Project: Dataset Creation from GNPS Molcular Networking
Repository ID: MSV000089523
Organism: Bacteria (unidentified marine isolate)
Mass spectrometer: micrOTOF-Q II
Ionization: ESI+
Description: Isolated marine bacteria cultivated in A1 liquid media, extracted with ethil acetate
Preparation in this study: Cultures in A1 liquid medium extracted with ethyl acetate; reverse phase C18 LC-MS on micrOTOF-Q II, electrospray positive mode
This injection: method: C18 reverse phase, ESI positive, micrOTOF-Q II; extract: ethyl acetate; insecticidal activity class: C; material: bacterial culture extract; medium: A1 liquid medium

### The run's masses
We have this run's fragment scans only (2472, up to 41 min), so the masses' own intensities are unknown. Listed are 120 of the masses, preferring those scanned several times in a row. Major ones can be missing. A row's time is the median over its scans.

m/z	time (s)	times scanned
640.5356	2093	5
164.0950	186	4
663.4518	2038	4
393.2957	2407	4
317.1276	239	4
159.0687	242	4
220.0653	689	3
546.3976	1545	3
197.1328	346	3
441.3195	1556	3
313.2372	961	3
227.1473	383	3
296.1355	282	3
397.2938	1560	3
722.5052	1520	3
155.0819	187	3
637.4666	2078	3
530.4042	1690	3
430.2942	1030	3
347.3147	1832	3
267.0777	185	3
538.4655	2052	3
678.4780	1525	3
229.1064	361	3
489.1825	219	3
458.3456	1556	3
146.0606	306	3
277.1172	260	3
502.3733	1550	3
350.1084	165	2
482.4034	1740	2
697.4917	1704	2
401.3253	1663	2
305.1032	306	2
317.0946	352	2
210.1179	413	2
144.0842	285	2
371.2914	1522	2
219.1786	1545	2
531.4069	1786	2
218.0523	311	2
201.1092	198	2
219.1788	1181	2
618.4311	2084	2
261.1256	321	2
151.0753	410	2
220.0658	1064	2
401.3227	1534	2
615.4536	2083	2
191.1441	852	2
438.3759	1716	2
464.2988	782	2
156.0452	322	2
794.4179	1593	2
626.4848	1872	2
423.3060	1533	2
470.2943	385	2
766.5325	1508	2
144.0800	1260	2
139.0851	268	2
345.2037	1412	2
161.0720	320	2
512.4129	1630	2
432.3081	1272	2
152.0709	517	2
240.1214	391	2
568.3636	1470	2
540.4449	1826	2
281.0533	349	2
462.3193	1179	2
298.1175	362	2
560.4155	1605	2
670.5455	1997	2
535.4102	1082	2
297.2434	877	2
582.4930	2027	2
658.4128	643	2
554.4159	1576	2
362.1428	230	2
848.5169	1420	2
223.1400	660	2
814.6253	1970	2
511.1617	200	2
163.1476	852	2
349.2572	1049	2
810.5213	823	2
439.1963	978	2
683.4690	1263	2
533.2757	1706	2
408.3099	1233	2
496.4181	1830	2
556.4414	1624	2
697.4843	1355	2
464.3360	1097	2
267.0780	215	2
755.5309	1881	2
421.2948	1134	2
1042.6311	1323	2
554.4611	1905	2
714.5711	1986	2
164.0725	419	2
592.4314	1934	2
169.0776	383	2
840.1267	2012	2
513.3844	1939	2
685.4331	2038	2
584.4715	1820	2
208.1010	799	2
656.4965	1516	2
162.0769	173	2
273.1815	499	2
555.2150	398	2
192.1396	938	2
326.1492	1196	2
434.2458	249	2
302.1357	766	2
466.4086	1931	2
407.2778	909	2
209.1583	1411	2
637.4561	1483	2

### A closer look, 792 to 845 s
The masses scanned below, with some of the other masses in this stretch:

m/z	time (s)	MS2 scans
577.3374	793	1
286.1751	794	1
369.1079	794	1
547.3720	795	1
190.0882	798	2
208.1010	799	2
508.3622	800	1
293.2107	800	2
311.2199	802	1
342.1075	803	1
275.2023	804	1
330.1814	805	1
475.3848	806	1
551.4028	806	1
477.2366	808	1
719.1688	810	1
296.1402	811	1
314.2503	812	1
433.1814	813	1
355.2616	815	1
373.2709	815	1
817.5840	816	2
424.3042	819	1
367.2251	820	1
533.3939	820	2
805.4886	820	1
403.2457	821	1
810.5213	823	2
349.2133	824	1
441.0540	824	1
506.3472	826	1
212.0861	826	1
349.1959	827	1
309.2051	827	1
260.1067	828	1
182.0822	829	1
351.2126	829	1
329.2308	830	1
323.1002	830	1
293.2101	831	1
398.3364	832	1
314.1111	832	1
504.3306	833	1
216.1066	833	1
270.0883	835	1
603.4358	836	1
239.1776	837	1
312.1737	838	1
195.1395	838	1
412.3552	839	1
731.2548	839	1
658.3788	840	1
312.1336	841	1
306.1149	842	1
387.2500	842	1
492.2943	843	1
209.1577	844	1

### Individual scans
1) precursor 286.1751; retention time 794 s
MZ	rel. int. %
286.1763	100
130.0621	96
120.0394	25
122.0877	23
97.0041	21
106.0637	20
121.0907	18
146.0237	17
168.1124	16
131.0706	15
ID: Formula candidates: C13H24N3O4+ 0.11.

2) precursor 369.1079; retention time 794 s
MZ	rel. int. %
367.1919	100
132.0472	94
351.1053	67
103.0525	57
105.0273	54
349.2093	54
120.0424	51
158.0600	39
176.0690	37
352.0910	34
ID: Unassigned.

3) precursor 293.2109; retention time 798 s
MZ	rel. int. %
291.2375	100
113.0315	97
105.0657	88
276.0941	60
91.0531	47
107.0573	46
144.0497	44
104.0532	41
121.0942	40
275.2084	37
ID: Tentative composition C18H29O3+. Another ion of the same compound would help confirm this. Much of the strong signal is not assigned to this ion.

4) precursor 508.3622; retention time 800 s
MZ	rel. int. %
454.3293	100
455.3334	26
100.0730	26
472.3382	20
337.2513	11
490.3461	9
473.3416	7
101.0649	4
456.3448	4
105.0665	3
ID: Likely Val-CA, CC(C)C(NC(=O)CCC(C)C1CCC2C3C(O)CC4CC(O)CCC4(C)C3CC(O)C12C)C(=O)O or a close isomer (C29H49NO6, [M+H]+).
Assigned peaks:
  490.3461 C29H48NO5+ (H2O lost)
  472.3382 C29H46NO4+ (2 H2O lost)
  454.3293 C29H44NO3+ (3 H2O lost)

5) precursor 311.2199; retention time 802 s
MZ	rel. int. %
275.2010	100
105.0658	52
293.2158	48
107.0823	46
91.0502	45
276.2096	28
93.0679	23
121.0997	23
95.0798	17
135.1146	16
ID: Tentative composition C18H31O4+. Much of the strong signal is not assigned to this ion.

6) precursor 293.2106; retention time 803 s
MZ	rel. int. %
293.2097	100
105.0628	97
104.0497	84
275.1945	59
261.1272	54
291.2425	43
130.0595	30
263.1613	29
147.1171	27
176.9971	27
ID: Tentative composition C18H29O3+. Another ion of the same compound would help confirm this. Much of the strong signal is not assigned to this ion.

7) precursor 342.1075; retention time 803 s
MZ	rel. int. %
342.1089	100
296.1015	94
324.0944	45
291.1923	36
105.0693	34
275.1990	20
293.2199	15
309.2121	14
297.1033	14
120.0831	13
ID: Neutral losses: H2O to 324.0944, CH2O2 to 296.1015.

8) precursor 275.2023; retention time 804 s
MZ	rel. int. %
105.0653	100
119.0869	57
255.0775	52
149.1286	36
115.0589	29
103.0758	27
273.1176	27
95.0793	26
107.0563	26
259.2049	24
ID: Unknown.

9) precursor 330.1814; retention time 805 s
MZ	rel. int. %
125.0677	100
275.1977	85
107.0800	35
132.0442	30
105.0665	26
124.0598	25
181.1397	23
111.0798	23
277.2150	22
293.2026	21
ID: No annotation.

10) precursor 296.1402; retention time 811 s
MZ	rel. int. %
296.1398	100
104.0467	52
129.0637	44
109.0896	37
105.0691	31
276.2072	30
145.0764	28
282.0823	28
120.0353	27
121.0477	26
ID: Tentative composition C17H18N3O2+.

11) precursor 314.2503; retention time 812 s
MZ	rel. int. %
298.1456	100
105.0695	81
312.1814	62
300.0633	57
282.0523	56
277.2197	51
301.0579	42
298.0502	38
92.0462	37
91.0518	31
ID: Unassigned.

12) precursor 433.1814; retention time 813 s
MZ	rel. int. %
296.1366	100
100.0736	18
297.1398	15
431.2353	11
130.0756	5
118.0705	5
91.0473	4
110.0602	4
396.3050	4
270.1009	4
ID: Formula candidates: C22H29N2O5S+ 0.12.

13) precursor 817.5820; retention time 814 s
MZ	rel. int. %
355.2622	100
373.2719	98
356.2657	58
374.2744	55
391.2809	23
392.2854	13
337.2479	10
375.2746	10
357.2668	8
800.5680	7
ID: The ion is C48H81O10+. Class: Steroids and steroid derivatives.
Assigned peaks:
  391.2809 C24H39O4+
  375.2746 C20H39O6+
  373.2719 C24H37O3+
  355.2622 C24H35O2+
  337.2479 C24H33O+

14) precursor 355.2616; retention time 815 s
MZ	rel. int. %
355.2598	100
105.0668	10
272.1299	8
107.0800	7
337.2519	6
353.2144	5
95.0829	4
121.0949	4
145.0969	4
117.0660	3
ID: The ion is C24H35O2+. Another ion of the same compound would help confirm this.

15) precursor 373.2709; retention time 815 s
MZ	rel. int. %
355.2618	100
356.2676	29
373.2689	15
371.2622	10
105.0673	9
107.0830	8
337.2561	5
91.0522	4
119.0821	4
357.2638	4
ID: Likely formula C24H36O3 ([M+H]+, ion C24H37O3+).
Assigned peaks:
  355.2618 C24H35O2+ (H2O lost)
  91.0522 C7H7+

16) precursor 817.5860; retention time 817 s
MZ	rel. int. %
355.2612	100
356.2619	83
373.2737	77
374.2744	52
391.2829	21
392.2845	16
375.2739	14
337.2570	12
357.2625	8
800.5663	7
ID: The ion is C48H81O10+.
Assigned peaks:
  391.2829 C24H39O4+
  375.2739 C20H39O6+
  373.2737 C24H37O3+
  355.2612 C24H35O2+
  337.2570 C17H37O6+

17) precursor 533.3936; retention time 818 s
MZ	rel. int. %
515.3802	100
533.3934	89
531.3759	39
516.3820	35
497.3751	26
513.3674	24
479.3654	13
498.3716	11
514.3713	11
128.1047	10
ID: Likely formula C31H52N2O5 ([M+H]+, ion C31H53N2O5+).
Assigned peaks:
  533.3934 C31H53N2O5+ (precursor)
  515.3802 C31H51N2O4+ (H2O lost)
  497.3751 C31H49N2O3+ (2 H2O lost)
  479.3654 C31H47N2O2+ (3 H2O lost)
  128.1047 C7H14NO+
Possible structures for C31H52N2O5 [M+H]+ (probability):
  CC(=O)NCCCCCNC(=O)CCC(C)C1CCC2C3C(=O)CC4CC(O)CCC4(C)C3CC(O)C12C (in silico): 0.19
  none of these: 0.81

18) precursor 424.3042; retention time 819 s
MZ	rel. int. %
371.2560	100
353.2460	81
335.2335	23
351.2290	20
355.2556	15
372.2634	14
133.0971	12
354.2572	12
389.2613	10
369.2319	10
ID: Likely formula C24H38O5 ([M+NH4]+, ion C24H42NO5+).
Assigned peaks:
  371.2560 C24H35O3+ (2 H2O + NH3 lost)
  353.2460 C24H33O2+
  335.2335 C24H31O+
Possible structures for C24H38O5 [M+NH4]+ (probability):
  3-alpha-7-beta-12-keto, CC(CCC(=O)O)C1CCC2C3C(O)CC4CC(O)CCC4(C)C3CC(=O)C12C: 0.26
  7-Ketodeoxycholic acid, CC(CCC(=O)O)C1CCC2C3C(=O)CC4CC(O)CCC4(C)C3CC(O)C12C: 0.15
  3beta,7alpha,12alpha-Trihydroxychol-5-en-24-oic Acid, CC(CCC(=O)O)C1CCC2C3C(O)C=C4CC(O)CCC4(C)C3CC(O)C12C: 0.08
  3-Dehydrocholic acid, CC(CCC(=O)O)C1CCC2C3C(O)CC4CC(=O)CCC4(C)C3CC(O)C12C: 0.05
  none of these: 0.46

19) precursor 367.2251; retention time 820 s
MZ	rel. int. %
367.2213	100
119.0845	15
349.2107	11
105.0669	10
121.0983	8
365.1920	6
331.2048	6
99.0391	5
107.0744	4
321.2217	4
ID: Tentative composition C24H31O3+.

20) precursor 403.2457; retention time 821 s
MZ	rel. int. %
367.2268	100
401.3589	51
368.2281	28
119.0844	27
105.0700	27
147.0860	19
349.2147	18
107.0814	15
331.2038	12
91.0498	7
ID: Tentative composition C24H35O5+.
Assigned peaks:
  367.2268 C24H31O3+ (2 H2O lost)
  349.2147 C24H29O2+ (3 H2O lost)
  331.2038 C24H27O+
  119.0844 C9H11+
  105.0700 C8H9+

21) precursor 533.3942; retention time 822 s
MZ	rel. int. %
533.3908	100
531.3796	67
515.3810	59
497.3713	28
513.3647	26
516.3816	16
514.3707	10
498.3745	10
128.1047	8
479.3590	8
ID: Tentative composition C31H53N2O5+.
Assigned peaks:
  533.3908 C31H53N2O5+ (precursor)
  515.3810 C31H51N2O4+ (H2O lost)
  497.3713 C31H49N2O3+ (2 H2O lost)
  479.3590 C31H47N2O2+ (3 H2O lost)
  128.1047 C7H14NO+

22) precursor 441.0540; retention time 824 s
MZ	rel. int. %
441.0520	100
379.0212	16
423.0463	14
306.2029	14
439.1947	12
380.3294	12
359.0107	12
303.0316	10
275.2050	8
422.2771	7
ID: [M+H]+ of C18H12ClF3N4O4: Delafloxacin, Nc1nc(-n2cc(C(=O)O)c(=O)c3cc(F)c(N4CC(O)C4)c(Cl)c32)c(F)cc1F.

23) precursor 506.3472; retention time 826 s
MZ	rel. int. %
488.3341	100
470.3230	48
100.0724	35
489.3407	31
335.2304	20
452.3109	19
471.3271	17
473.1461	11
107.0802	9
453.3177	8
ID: Likely formula C29H47NO6 ([M+H]+, ion C29H48NO6+). Class: Steroids and steroid derivatives.
Assigned peaks:
  488.3341 C29H46NO5+ (H2O lost)
  470.3230 C29H44NO4+ (2 H2O lost)
  453.3177 C26H45O6+ (C3H3N lost)

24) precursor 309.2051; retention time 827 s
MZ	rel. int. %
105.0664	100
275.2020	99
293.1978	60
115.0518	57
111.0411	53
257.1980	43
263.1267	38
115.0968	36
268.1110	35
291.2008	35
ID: Unknown.

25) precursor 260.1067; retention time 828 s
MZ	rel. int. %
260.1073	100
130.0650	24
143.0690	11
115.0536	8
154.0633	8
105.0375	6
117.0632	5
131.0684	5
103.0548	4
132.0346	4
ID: Small ions: 130.0650 C9H8N+. Possible markers: 130.0650 (indole methylene). Formula candidates: C10H18N3O3S+ 0.23.

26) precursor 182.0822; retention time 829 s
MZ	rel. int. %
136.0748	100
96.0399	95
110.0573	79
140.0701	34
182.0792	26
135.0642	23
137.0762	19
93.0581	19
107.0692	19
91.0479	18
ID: Tentative composition C9H12NO3+. Much of the strong signal is not assigned to this ion.

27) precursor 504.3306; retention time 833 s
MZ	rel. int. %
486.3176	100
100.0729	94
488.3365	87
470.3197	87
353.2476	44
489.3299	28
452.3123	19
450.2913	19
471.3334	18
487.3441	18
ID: Neutral losses: H2O to 486.3176.

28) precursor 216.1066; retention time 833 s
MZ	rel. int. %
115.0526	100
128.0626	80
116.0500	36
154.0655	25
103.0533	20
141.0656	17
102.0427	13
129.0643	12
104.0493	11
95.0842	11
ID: Formula candidates: C10H18NO2S+ 0.16.

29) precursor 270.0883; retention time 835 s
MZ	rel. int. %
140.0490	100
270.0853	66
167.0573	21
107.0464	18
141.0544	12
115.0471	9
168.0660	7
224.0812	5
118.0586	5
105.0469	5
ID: Tentative composition C14H12N3O3+.
Assigned peaks:
  270.0853 C14H12N3O3+ (precursor)
  224.0812 C13H10N3O+ (CH2O2 lost)
  140.0490 C10H6N+

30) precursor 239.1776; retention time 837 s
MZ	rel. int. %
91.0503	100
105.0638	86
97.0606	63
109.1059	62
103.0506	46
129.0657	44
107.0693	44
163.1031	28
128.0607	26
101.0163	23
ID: Unassigned.

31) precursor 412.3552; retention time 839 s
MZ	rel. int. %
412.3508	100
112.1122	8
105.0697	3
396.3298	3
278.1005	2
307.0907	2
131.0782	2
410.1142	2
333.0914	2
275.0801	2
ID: Small ions: 112.1122 C7H14N+, 105.0697 C8H9+.

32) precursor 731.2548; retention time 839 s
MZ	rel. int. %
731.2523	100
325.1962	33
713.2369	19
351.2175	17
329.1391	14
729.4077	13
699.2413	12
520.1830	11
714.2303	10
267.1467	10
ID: Neutral losses: NH3 to 714.2303, H2O to 713.2369. Formula candidates: C37H39N4O12+ 0.18.

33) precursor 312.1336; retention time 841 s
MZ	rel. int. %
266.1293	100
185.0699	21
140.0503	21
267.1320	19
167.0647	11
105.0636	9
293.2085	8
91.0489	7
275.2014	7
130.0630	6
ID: Likely formula C17H17N3O3 ([M+H]+, ion C17H18N3O3+).
Assigned peaks:
  266.1293 C16H16N3O+ (CH2O2 lost)
  185.0699 C11H9N2O+
  140.0503 C10H6N+
  130.0630 C9H8N+
  105.0636 C3H9N2O2+
  91.0489 C2H7N2O2+

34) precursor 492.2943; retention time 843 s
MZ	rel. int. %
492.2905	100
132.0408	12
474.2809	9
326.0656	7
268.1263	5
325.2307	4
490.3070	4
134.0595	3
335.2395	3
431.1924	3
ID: Tentative composition C27H42NO7+.

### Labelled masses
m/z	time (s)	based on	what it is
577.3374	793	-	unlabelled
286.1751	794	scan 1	unlabelled
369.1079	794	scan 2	unlabelled
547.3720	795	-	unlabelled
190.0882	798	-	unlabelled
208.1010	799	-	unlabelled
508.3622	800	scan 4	likely Val-CA or an isomer, C29H49NO6 [M+H]+
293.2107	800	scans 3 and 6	tentatively C18H29O3+ (the spectrum may be mixed)
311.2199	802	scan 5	tentatively C18H31O4+ (the spectrum may be mixed)
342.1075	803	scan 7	unlabelled
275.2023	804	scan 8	unlabelled
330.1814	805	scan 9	unlabelled
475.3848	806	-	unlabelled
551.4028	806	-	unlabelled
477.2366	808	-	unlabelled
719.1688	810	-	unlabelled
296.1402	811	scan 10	tentatively C17H18N3O2+
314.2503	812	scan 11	unlabelled
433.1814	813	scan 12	unlabelled
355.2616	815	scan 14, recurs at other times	probably C24H35O2+ (perhaps background, or a peak's tail)
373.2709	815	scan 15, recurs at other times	probably C24H36O3 [M+H]+ (perhaps background, or a peak's tail)
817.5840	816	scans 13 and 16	C48H81O10+
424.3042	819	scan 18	probably C24H38O5 [M+NH4]+
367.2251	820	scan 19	tentatively C24H31O3+
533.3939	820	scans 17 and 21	probably C31H52N2O5 [M+H]+
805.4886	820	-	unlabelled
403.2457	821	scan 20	tentatively C24H35O5+
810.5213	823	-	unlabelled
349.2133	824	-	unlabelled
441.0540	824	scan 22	likely Delafloxacin, C18H12ClF3N4O4 [M+H]+
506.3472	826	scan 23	probably C29H47NO6 [M+H]+
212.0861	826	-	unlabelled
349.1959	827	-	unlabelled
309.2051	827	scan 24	unlabelled
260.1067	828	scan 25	unlabelled
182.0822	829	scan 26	tentatively C9H12NO3+ (the spectrum may be mixed)
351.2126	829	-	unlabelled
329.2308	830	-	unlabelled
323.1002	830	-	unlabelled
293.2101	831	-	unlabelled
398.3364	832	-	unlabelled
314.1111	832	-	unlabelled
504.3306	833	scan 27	unlabelled
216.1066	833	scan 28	unlabelled
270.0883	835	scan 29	tentatively C14H12N3O3+
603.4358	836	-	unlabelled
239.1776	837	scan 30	unlabelled
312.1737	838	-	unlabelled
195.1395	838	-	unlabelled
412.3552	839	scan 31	unlabelled
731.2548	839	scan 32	unlabelled
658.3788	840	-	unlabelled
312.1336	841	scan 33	probably C17H17N3O3 [M+H]+
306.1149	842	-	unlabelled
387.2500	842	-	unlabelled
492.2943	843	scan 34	tentatively C27H42NO7+
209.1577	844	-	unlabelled